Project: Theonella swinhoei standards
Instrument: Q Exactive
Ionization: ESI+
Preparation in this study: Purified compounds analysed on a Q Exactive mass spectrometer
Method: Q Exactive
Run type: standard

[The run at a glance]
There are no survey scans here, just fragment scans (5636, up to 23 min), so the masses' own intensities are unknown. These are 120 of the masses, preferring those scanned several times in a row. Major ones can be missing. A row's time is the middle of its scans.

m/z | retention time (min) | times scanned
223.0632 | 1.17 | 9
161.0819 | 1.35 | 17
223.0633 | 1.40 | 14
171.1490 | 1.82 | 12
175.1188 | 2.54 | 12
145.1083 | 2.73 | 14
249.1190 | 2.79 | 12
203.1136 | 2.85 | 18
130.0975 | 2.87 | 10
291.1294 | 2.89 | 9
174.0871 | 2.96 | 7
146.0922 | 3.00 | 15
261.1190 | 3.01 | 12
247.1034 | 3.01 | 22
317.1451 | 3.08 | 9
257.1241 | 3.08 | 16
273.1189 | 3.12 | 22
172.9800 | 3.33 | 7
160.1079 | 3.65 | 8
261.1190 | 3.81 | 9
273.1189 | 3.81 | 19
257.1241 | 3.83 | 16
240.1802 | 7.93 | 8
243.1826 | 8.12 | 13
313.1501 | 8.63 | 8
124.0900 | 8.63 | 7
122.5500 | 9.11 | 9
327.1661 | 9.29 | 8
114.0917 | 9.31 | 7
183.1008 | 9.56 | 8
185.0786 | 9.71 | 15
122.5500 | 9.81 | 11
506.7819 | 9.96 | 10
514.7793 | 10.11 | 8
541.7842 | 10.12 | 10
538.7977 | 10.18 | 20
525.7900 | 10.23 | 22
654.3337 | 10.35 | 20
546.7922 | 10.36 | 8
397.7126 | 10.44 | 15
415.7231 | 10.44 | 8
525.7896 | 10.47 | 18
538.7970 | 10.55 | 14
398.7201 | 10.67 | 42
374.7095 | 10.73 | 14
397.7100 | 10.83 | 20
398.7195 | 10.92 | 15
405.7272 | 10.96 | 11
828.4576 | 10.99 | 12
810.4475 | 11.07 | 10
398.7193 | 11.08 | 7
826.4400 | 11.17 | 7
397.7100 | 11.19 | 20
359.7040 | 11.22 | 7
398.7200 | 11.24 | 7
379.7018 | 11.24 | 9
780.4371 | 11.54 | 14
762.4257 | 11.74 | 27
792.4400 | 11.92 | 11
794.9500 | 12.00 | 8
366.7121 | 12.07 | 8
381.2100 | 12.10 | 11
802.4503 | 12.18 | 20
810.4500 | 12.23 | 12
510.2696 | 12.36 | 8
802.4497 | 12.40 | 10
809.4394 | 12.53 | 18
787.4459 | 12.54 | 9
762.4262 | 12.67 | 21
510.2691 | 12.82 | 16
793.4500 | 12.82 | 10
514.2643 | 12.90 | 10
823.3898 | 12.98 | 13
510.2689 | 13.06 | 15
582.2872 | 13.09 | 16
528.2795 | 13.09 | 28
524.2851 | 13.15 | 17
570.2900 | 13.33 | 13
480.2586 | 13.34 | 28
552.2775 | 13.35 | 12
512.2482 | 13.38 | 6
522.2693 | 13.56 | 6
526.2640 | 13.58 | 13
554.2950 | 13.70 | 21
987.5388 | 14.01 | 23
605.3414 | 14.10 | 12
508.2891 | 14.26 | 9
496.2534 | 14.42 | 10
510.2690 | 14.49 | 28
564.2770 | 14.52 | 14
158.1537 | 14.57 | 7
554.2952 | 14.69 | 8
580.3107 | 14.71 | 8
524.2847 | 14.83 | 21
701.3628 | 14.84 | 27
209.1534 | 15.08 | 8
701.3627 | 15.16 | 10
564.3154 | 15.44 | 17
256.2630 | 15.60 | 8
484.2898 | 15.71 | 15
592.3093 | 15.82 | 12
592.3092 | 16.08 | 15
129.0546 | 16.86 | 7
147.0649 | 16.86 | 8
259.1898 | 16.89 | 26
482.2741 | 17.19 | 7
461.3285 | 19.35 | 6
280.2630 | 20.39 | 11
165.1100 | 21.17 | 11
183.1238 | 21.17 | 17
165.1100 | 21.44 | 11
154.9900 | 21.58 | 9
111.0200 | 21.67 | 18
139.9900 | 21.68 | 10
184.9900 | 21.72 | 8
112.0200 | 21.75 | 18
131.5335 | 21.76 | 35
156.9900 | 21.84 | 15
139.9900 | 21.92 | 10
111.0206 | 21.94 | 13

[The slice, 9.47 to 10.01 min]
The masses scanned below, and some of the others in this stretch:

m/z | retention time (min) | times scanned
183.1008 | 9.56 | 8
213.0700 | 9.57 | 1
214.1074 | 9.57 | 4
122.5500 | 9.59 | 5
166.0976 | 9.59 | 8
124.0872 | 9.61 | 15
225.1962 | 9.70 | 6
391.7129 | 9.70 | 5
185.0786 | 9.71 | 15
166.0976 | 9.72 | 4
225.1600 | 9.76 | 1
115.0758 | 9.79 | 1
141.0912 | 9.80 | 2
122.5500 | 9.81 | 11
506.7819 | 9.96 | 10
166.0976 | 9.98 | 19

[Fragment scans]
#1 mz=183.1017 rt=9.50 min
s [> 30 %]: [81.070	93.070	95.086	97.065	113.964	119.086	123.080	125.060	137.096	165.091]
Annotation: Ion formula C10H15O3+; adduct and structure open.
Annotated peaks: 81.070 C6H9+ (C4H6O3 lost); 93.070 C7H9+ (C3H6O3 lost); 95.086 C7H11+ (C3H4O3 lost); 97.065 C6H9O+ (C4H6O2 lost); 119.086 C9H11+ (CH2O2 + H2O lost); 123.080 C8H11O+ (C2H4O2 lost); 125.060 C7H9O2+ (C3H6O lost); 137.096 C9H13O+ (CH2O2 lost); 165.091 C10H13O2+ (H2O lost)

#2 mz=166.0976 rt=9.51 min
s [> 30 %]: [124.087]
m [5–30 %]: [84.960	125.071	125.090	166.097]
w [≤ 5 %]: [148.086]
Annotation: Ion C8H12N3O+, likely [M+H]+ of C8H11N3O; structure open. Likely class: Organonitrogen compounds.
Chance of each structure for C8H11N3O [M+H]+: N-(4,6-dimethylpyrimidin-2-yl)acetamide, CC(=O)Nc1nc(C)cc(C)n1: 0.05; N-(2,5-dimethylpyrimidin-4-yl)acetamide, CC(=O)Nc1nc(C)ncc1C (in silico): 0.05; other: 0.90
Annotated peaks: 124.087 C6H10N3+ (C2H2O lost); 125.071 C6H9N2O+ (C2H3N lost); 148.086 C8H10N3+ (H2O lost); 166.097 precursor

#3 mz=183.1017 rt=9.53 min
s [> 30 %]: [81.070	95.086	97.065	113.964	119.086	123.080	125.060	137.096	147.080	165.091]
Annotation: Ion formula C10H15O3+; adduct and structure open.
Annotated peaks: 81.070 C6H9+ (C4H6O3 lost); 95.086 C7H11+ (C3H4O3 lost); 97.065 C6H9O+ (C4H6O2 lost); 119.086 C9H11+ (CH2O2 + H2O lost); 123.080 C8H11O+ (C2H4O2 lost); 125.060 C7H9O2+ (C3H6O lost); 137.096 C9H13O+ (CH2O2 lost); 147.080 C10H11O+ (2 H2O lost); 165.091 C10H13O2+ (H2O lost)

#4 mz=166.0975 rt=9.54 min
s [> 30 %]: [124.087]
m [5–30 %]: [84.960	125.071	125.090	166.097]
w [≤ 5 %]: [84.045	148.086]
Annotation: Ion C8H12N3O+, likely [M+H]+ of C8H11N3O; structure open.
Chance of each structure for C8H11N3O [M+H]+: N-(2,4-diaminophenyl)acetamide, CC(=O)Nc1ccc(N)cc1N: 0.08; CC(=O)Nc1cnc(C)nc1C (in silico): 0.05; N-(2,5-dimethylpyrimidin-4-yl)acetamide, CC(=O)Nc1nc(C)ncc1C (in silico): 0.03; other: 0.84
Annotated peaks: 84.045 C4H6NO+ (C4H6N2 lost); 124.087 C6H10N3+ (C2H2O lost); 125.071 C6H9N2O+ (C2H3N lost); 148.086 C8H10N3+ (H2O lost); 166.097 precursor

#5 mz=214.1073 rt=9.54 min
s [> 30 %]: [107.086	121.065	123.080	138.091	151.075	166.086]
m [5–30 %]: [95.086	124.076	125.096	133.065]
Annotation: Ion C10H16NO4+, likely [M+H]+ of C10H15NO4; structure open.
Chance of each structure: Cantharidin, CC12C(=O)OC(=O)C1(C)C1CCC2O1 as [M+NH4]+: 0.08; CCCC1C(=O)NC2(CO)C(=O)OC12C as [M+H]+: 0.06; other: 0.86
Annotated peaks: 95.086 C7H11+ (C3H5NO4 lost); 107.086 C8H11+ (C2H5NO4 lost); 121.065 C8H9O+ (C2H7NO3 lost); 123.080 C8H11O+ (C2H5NO3 lost); 124.076 C7H10NO+ (C3H6O3 lost); 125.096 C8H13O+ (C2H3NO3 lost); 133.065 C9H9O+; 138.091 C8H12NO+ (C2H4O3 lost); 151.075 C9H11O2+ (CH5NO2 lost); 166.086 C9H12NO2+ (CH4O2 lost)

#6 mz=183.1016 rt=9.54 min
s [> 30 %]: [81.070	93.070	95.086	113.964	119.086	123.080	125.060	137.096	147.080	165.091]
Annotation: Ion formula C10H15O3+; adduct and structure open.
Annotated peaks: 81.070 C6H9+ (C4H6O3 lost); 93.070 C7H9+ (C3H6O3 lost); 95.086 C7H11+ (C3H4O3 lost); 119.086 C9H11+ (CH2O2 + H2O lost); 123.080 C8H11O+ (C2H4O2 lost); 125.060 C7H9O2+ (C3H6O lost); 137.096 C9H13O+ (CH2O2 lost); 147.080 C10H11O+ (2 H2O lost); 165.091 C10H13O2+ (H2O lost)

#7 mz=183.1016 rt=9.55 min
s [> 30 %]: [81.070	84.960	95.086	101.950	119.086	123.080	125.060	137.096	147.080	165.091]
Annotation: Ion formula C10H15O3+; adduct and structure open.
Annotated peaks: 81.070 C6H9+ (C4H6O3 lost); 95.086 C7H11+ (C3H4O3 lost); 119.086 C9H11+ (CH2O2 + H2O lost); 123.080 C8H11O+ (C2H4O2 lost); 125.060 C7H9O2+ (C3H6O lost); 137.096 C9H13O+ (CH2O2 lost); 147.080 C10H11O+ (2 H2O lost); 165.091 C10H13O2+ (H2O lost)

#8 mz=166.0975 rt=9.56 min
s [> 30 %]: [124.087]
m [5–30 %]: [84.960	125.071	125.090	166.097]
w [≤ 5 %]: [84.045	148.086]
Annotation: Ion C8H12N3O+, likely [M+H]+ of C8H11N3O; structure open. Likely class: Organonitrogen compounds.
Chance of each structure for C8H11N3O [M+H]+: N-(4,6-dimethylpyrimidin-2-yl)acetamide, CC(=O)Nc1nc(C)cc(C)n1: 0.05; N-(2,5-dimethylpyrimidin-4-yl)acetamide, CC(=O)Nc1nc(C)ncc1C (in silico): 0.05; other: 0.90
Annotated peaks: 84.045 C4H6NO+ (C4H6N2 lost); 124.087 C6H10N3+ (C2H2O lost); 125.071 C6H9N2O+ (C2H3N lost); 148.086 C8H10N3+ (H2O lost); 166.097 precursor

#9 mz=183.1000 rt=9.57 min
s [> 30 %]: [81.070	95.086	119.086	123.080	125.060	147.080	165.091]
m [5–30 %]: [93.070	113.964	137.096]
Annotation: Ion formula C10H15O3+; adduct and structure open.
Annotated peaks: 81.070 C6H9+ (C4H6O3 lost); 93.070 C7H9+ (C3H6O3 lost); 95.086 C7H11+ (C3H4O3 lost); 119.086 C9H11+ (CH2O2 + H2O lost); 123.080 C8H11O+ (C2H4O2 lost); 125.060 C7H9O2+ (C3H6O lost); 137.096 C9H13O+ (CH2O2 lost); 147.080 C10H11O+ (2 H2O lost); 165.091 C10H13O2+ (H2O lost)

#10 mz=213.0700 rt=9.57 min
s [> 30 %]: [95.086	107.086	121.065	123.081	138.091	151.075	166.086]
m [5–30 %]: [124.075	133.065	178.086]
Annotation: Small ions: 107.086 C8H11+, 95.086 C7H11+. Formula: undetermined. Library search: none.

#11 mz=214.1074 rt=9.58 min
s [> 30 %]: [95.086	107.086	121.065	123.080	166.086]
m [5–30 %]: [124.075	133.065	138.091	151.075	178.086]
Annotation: Ion C10H16NO4+, likely [M+H]+ of C10H15NO4; structure open.
Chance of each structure: Cantharidin, CC12C(=O)OC(=O)C1(C)C1CCC2O1 as [M+NH4]+: 0.08; CCCC1C(=O)NC2(CO)C(=O)OC12C as [M+H]+: 0.06; other: 0.86
Annotated peaks: 95.086 C7H11+ (C3H5NO4 lost); 107.086 C8H11+ (C2H5NO4 lost); 121.065 C8H9O+ (C2H7NO3 lost); 123.080 C8H11O+ (C2H5NO3 lost); 124.075 C7H10NO+ (C3H6O3 lost); 133.065 C9H9O+; 138.091 C8H12NO+ (C2H4O3 lost); 151.075 C9H11O2+ (CH5NO2 lost); 166.086 C9H12NO2+ (CH4O2 lost); 178.086 C10H12NO2+ (2 H2O lost)

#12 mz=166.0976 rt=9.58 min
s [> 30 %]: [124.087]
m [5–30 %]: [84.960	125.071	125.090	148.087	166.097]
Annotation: Ion C8H12N3O+, likely [M+H]+ of C8H11N3O; structure open. Likely class: Organonitrogen compounds.
Chance of each structure for C8H11N3O [M+H]+: N-(4,6-dimethylpyrimidin-2-yl)acetamide, CC(=O)Nc1nc(C)cc(C)n1: 0.05; N-(2,5-dimethylpyrimidin-4-yl)acetamide, CC(=O)Nc1nc(C)ncc1C (in silico): 0.05; other: 0.90
Annotated peaks: 124.087 C6H10N3+ (C2H2O lost); 125.071 C6H9N2O+ (C2H3N lost); 148.087 C8H10N3+ (H2O lost); 166.097 precursor

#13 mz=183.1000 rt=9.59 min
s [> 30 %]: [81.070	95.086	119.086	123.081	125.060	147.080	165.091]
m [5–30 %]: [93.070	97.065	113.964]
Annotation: Ion formula C10H15O3+; adduct and structure open.
Annotated peaks: 81.070 C6H9+ (C4H6O3 lost); 93.070 C7H9+ (C3H6O3 lost); 95.086 C7H11+ (C3H4O3 lost); 97.065 C6H9O+ (C4H6O2 lost); 119.086 C9H11+ (CH2O2 + H2O lost); 123.081 C8H11O+ (C2H4O2 lost); 125.060 C7H9O2+ (C3H6O lost); 147.080 C10H11O+ (2 H2O lost); 165.091 C10H13O2+ (H2O lost)

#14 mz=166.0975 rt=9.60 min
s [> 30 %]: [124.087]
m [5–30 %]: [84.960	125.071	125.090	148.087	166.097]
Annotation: Ion C8H12N3O+, likely [M+H]+ of C8H11N3O; structure open. Likely class: Organonitrogen compounds.
Chance of each structure for C8H11N3O [M+H]+: N-(4,6-dimethylpyrimidin-2-yl)acetamide, CC(=O)Nc1nc(C)cc(C)n1: 0.05; N-(2,5-dimethylpyrimidin-4-yl)acetamide, CC(=O)Nc1nc(C)ncc1C (in silico): 0.05; other: 0.90
Annotated peaks: 124.087 C6H10N3+ (C2H2O lost); 125.071 C6H9N2O+ (C2H3N lost); 148.087 C8H10N3+ (H2O lost); 166.097 precursor

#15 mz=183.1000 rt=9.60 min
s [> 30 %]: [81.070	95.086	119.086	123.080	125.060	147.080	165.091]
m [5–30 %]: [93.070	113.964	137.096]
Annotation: Ion formula C10H15O3+; adduct and structure open.
Annotated peaks: 81.070 C6H9+ (C4H6O3 lost); 93.070 C7H9+ (C3H6O3 lost); 95.086 C7H11+ (C3H4O3 lost); 119.086 C9H11+ (CH2O2 + H2O lost); 123.080 C8H11O+ (C2H4O2 lost); 125.060 C7H9O2+ (C3H6O lost); 137.096 C9H13O+ (CH2O2 lost); 147.080 C10H11O+ (2 H2O lost); 165.091 C10H13O2+ (H2O lost)

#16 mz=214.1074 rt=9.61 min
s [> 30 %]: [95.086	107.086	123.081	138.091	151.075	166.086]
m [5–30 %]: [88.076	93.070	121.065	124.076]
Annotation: Ion C10H16NO4+, likely [M+H]+ of C10H15NO4; structure open.
Chance of each structure: Cantharidin, CC12C(=O)OC(=O)C1(C)C1CCC2O1 as [M+NH4]+: 0.08; CCCC1C(=O)NC2(CO)C(=O)OC12C as [M+H]+: 0.06; other: 0.86
Annotated peaks: 88.076 C4H10NO+ (C6H6O3 lost); 93.070 C7H9+ (C3H7NO4 lost); 95.086 C7H11+ (C3H5NO4 lost); 107.086 C8H11+ (C2H5NO4 lost); 121.065 C8H9O+ (C2H7NO3 lost); 123.081 C8H11O+ (C2H5NO3 lost); 124.076 C7H10NO+ (C3H6O3 lost); 138.091 C8H12NO+ (C2H4O3 lost); 151.075 C9H11O2+ (CH5NO2 lost); 166.086 C9H12NO2+ (CH4O2 lost)

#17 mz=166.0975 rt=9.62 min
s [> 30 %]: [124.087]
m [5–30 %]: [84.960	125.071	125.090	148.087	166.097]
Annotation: Ion C8H12N3O+, likely [M+H]+ of C8H11N3O; structure open. Likely class: Organonitrogen compounds.
Chance of each structure for C8H11N3O [M+H]+: N-(4,6-dimethylpyrimidin-2-yl)acetamide, CC(=O)Nc1nc(C)cc(C)n1: 0.05; N-(2,5-dimethylpyrimidin-4-yl)acetamide, CC(=O)Nc1nc(C)ncc1C (in silico): 0.05; other: 0.90
Annotated peaks: 124.087 C6H10N3+ (C2H2O lost); 125.071 C6H9N2O+ (C2H3N lost); 148.087 C8H10N3+ (H2O lost); 166.097 precursor

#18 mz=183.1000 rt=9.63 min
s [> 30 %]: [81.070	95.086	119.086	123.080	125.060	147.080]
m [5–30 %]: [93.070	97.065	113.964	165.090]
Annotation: Ion formula C10H15O3+; adduct and structure open.
Annotated peaks: 81.070 C6H9+ (C4H6O3 lost); 93.070 C7H9+ (C3H6O3 lost); 95.086 C7H11+ (C3H4O3 lost); 97.065 C6H9O+ (C4H6O2 lost); 119.086 C9H11+ (CH2O2 + H2O lost); 123.080 C8H11O+ (C2H4O2 lost); 125.060 C7H9O2+ (C3H6O lost); 147.080 C10H11O+ (2 H2O lost)

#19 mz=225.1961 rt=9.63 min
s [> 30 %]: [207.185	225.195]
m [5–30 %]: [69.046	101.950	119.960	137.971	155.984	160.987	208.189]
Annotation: Best ion formula, uncertain: C13H25N2O+. The call may need more than this one scan.
Chance of each structure for C13H24N2O [M+H]+: 1-(1H-imidazol-2-yl)decan-1-ol, CCCCCCCCCC(O)c1ncc[nH]1: 0.26; 1-(1H-imidazol-2-yl)decan-2-ol, CCCCCCCCC(O)Cc1ncc[nH]1: 0.09; CCCCCCCCCC(O)c1cnc[nH]1 (in silico): 0.03; other: 0.62
Annotated peaks: 207.185 C13H23N2+ (H2O lost); 225.195 precursor

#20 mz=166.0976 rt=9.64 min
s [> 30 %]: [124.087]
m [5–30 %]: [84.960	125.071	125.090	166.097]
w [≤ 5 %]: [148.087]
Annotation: Ion C8H12N3O+, likely [M+H]+ of C8H11N3O; structure open. Likely class: Organonitrogen compounds.
Chance of each structure for C8H11N3O [M+H]+: N-(4,6-dimethylpyrimidin-2-yl)acetamide, CC(=O)Nc1nc(C)cc(C)n1: 0.05; N-(2,5-dimethylpyrimidin-4-yl)acetamide, CC(=O)Nc1nc(C)ncc1C (in silico): 0.05; other: 0.90
Annotated peaks: 124.087 C6H10N3+ (C2H2O lost); 125.071 C6H9N2O+ (C2H3N lost); 148.087 C8H10N3+ (H2O lost); 166.097 precursor

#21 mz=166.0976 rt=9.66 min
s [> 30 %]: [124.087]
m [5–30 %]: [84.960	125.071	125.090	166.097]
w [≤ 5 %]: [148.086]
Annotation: Ion C8H12N3O+, likely [M+H]+ of C8H11N3O; structure open. Likely class: Organonitrogen compounds.
Chance of each structure for C8H11N3O [M+H]+: N-(4,6-dimethylpyrimidin-2-yl)acetamide, CC(=O)Nc1nc(C)cc(C)n1: 0.05; N-(2,5-dimethylpyrimidin-4-yl)acetamide, CC(=O)Nc1nc(C)ncc1C (in silico): 0.05; other: 0.90
Annotated peaks: 124.087 C6H10N3+ (C2H2O lost); 125.071 C6H9N2O+ (C2H3N lost); 148.086 C8H10N3+ (H2O lost); 166.097 precursor

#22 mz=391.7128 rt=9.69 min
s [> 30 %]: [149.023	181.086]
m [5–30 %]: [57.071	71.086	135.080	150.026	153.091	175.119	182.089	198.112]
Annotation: Small ions: 71.086 C5H11+, 57.071 C4H9+. Formula: undetermined. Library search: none.

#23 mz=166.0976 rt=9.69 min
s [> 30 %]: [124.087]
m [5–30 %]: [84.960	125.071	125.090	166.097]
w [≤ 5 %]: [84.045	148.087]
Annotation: Ion C8H12N3O+, likely [M+H]+ of C8H11N3O; structure open. Likely class: Organonitrogen compounds.
Chance of each structure for C8H11N3O [M+H]+: N-(4,6-dimethylpyrimidin-2-yl)acetamide, CC(=O)Nc1nc(C)cc(C)n1: 0.05; N-(2,5-dimethylpyrimidin-4-yl)acetamide, CC(=O)Nc1nc(C)ncc1C (in silico): 0.05; other: 0.90
Annotated peaks: 84.045 C4H6NO+ (C4H6N2 lost); 124.087 C6H10N3+ (C2H2O lost); 125.071 C6H9N2O+ (C2H3N lost); 148.087 C8H10N3+ (H2O lost); 166.097 precursor

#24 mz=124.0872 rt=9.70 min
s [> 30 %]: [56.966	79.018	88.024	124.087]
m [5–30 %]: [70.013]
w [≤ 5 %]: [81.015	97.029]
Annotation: Ion formula C6H10N3+; adduct and structure open. Possibly formed in the source. Much of the strong signal is not assigned to this ion.

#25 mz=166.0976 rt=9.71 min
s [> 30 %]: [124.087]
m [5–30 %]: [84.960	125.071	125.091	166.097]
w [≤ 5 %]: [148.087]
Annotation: Ion C8H12N3O+, likely [M+H]+ of C8H11N3O; structure open. Likely class: Organonitrogen compounds.
Chance of each structure for C8H11N3O [M+H]+: N-(4,6-dimethylpyrimidin-2-yl)acetamide, CC(=O)Nc1nc(C)cc(C)n1: 0.05; N-(2,5-dimethylpyrimidin-4-yl)acetamide, CC(=O)Nc1nc(C)ncc1C (in silico): 0.05; other: 0.90
Annotated peaks: 124.087 C6H10N3+ (C2H2O lost); 125.071 C6H9N2O+ (C2H3N lost); 148.087 C8H10N3+ (H2O lost); 166.097 precursor

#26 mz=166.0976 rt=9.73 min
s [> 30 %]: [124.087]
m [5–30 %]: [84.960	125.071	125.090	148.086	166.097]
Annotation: Ion C8H12N3O+, likely [M+H]+ of C8H11N3O; structure open. Likely class: Organonitrogen compounds.
Chance of each structure for C8H11N3O [M+H]+: N-(4,6-dimethylpyrimidin-2-yl)acetamide, CC(=O)Nc1nc(C)cc(C)n1: 0.05; N-(2,5-dimethylpyrimidin-4-yl)acetamide, CC(=O)Nc1nc(C)ncc1C (in silico): 0.05; other: 0.90
Annotated peaks: 124.087 C6H10N3+ (C2H2O lost); 125.071 C6H9N2O+ (C2H3N lost); 148.086 C8H10N3+ (H2O lost); 166.097 precursor

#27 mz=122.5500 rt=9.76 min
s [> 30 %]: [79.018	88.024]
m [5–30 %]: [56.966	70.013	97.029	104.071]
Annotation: Formula: undetermined. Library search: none.

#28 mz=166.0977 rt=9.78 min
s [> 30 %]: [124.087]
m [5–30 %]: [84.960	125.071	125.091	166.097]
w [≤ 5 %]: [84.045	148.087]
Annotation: Ion C8H12N3O+, likely [M+H]+ of C8H11N3O; structure open. Likely class: Organonitrogen compounds.
Chance of each structure for C8H11N3O [M+H]+: N-(4,6-dimethylpyrimidin-2-yl)acetamide, CC(=O)Nc1nc(C)cc(C)n1: 0.05; N-(2,5-dimethylpyrimidin-4-yl)acetamide, CC(=O)Nc1nc(C)ncc1C (in silico): 0.05; other: 0.90
Annotated peaks: 84.045 C4H6NO+ (C4H6N2 lost); 124.087 C6H10N3+ (C2H2O lost); 125.071 C6H9N2O+ (C2H3N lost); 148.087 C8H10N3+ (H2O lost); 166.097 precursor

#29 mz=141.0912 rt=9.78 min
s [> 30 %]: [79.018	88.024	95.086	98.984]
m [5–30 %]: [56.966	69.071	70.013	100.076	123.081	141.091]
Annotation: Mass differences fit H2O to 123.081, CH2O2 to 95.086. Small ions: 100.076 C5H10NO+, 95.086 C7H11+, 69.071 C5H9+. Formula: undetermined. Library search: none.

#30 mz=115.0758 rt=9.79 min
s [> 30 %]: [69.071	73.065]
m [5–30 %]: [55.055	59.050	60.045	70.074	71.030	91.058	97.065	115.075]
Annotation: Ion C6H11O2+, likely [M+H]+ of C6H10O2; structure open. Likely class: Lactones.
Annotated peaks: 55.055 C4H7+ (C2H4O2 lost); 59.050 C3H7O+ (C3H4O lost); 69.071 C5H9+ (CH2O2 lost); 73.065 C4H9O+ (C2H2O lost); 97.065 C6H9O+ (H2O lost)

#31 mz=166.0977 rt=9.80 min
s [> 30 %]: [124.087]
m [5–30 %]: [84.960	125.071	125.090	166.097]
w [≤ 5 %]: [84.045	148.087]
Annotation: Ion C8H12N3O+, likely [M+H]+ of C8H11N3O; structure open. Likely class: Organonitrogen compounds.
Chance of each structure for C8H11N3O [M+H]+: N-(4,6-dimethylpyrimidin-2-yl)acetamide, CC(=O)Nc1nc(C)cc(C)n1: 0.05; N-(2,5-dimethylpyrimidin-4-yl)acetamide, CC(=O)Nc1nc(C)ncc1C (in silico): 0.05; other: 0.90
Annotated peaks: 84.045 C4H6NO+ (C4H6N2 lost); 124.087 C6H10N3+ (C2H2O lost); 125.071 C6H9N2O+ (C2H3N lost); 148.087 C8H10N3+ (H2O lost); 166.097 precursor

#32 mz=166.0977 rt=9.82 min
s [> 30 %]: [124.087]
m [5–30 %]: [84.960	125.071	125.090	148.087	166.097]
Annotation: Ion C8H12N3O+, likely [M+H]+ of C8H11N3O; structure open. Likely class: Organonitrogen compounds.
Chance of each structure for C8H11N3O [M+H]+: N-(4,6-dimethylpyrimidin-2-yl)acetamide, CC(=O)Nc1nc(C)cc(C)n1: 0.05; N-(2,5-dimethylpyrimidin-4-yl)acetamide, CC(=O)Nc1nc(C)ncc1C (in silico): 0.05; other: 0.90
Annotated peaks: 124.087 C6H10N3+ (C2H2O lost); 125.071 C6H9N2O+ (C2H3N lost); 148.087 C8H10N3+ (H2O lost); 166.097 precursor

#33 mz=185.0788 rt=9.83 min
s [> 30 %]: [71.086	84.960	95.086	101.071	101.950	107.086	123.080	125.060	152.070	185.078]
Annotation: Mass differences fit C2H4O2 to 125.060. Small ions: 71.086 C5H11+. Formula: undetermined. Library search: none.

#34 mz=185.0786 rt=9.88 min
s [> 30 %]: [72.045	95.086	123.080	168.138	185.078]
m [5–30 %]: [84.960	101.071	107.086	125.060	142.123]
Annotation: Formula: undetermined. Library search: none.

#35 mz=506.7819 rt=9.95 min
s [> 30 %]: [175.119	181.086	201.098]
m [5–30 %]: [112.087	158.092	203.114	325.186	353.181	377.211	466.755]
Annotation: Small ions: 158.092 C6H12N3O2+, 112.087 C5H10N3+. Formula: undetermined. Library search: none.

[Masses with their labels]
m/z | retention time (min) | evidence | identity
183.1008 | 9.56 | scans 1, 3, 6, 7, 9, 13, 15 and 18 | C10H15O3+
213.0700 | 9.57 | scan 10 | unknown
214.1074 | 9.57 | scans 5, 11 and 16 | probably C10H15NO4 [M+H]+
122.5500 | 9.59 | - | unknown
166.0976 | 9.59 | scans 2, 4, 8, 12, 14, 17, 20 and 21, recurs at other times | probably C8H11N3O [M+H]+ (perhaps background, or a peak's tail)
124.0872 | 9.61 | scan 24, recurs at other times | probably C6H10N3+ (the spectrum may be mixed) (perhaps background, or a peak's tail)
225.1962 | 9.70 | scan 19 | tentatively C13H25N2O+
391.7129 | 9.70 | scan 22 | unknown
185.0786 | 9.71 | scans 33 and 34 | unknown
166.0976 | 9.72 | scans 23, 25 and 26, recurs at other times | probably C8H11N3O [M+H]+ (perhaps background, or a peak's tail)
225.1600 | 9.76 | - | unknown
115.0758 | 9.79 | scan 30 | probably C6H10O2 [M+H]+
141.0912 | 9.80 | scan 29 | unknown
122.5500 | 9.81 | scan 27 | unknown
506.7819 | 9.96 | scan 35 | unknown
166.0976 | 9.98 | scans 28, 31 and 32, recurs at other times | probably C8H11N3O [M+H]+ (perhaps background, or a peak's tail)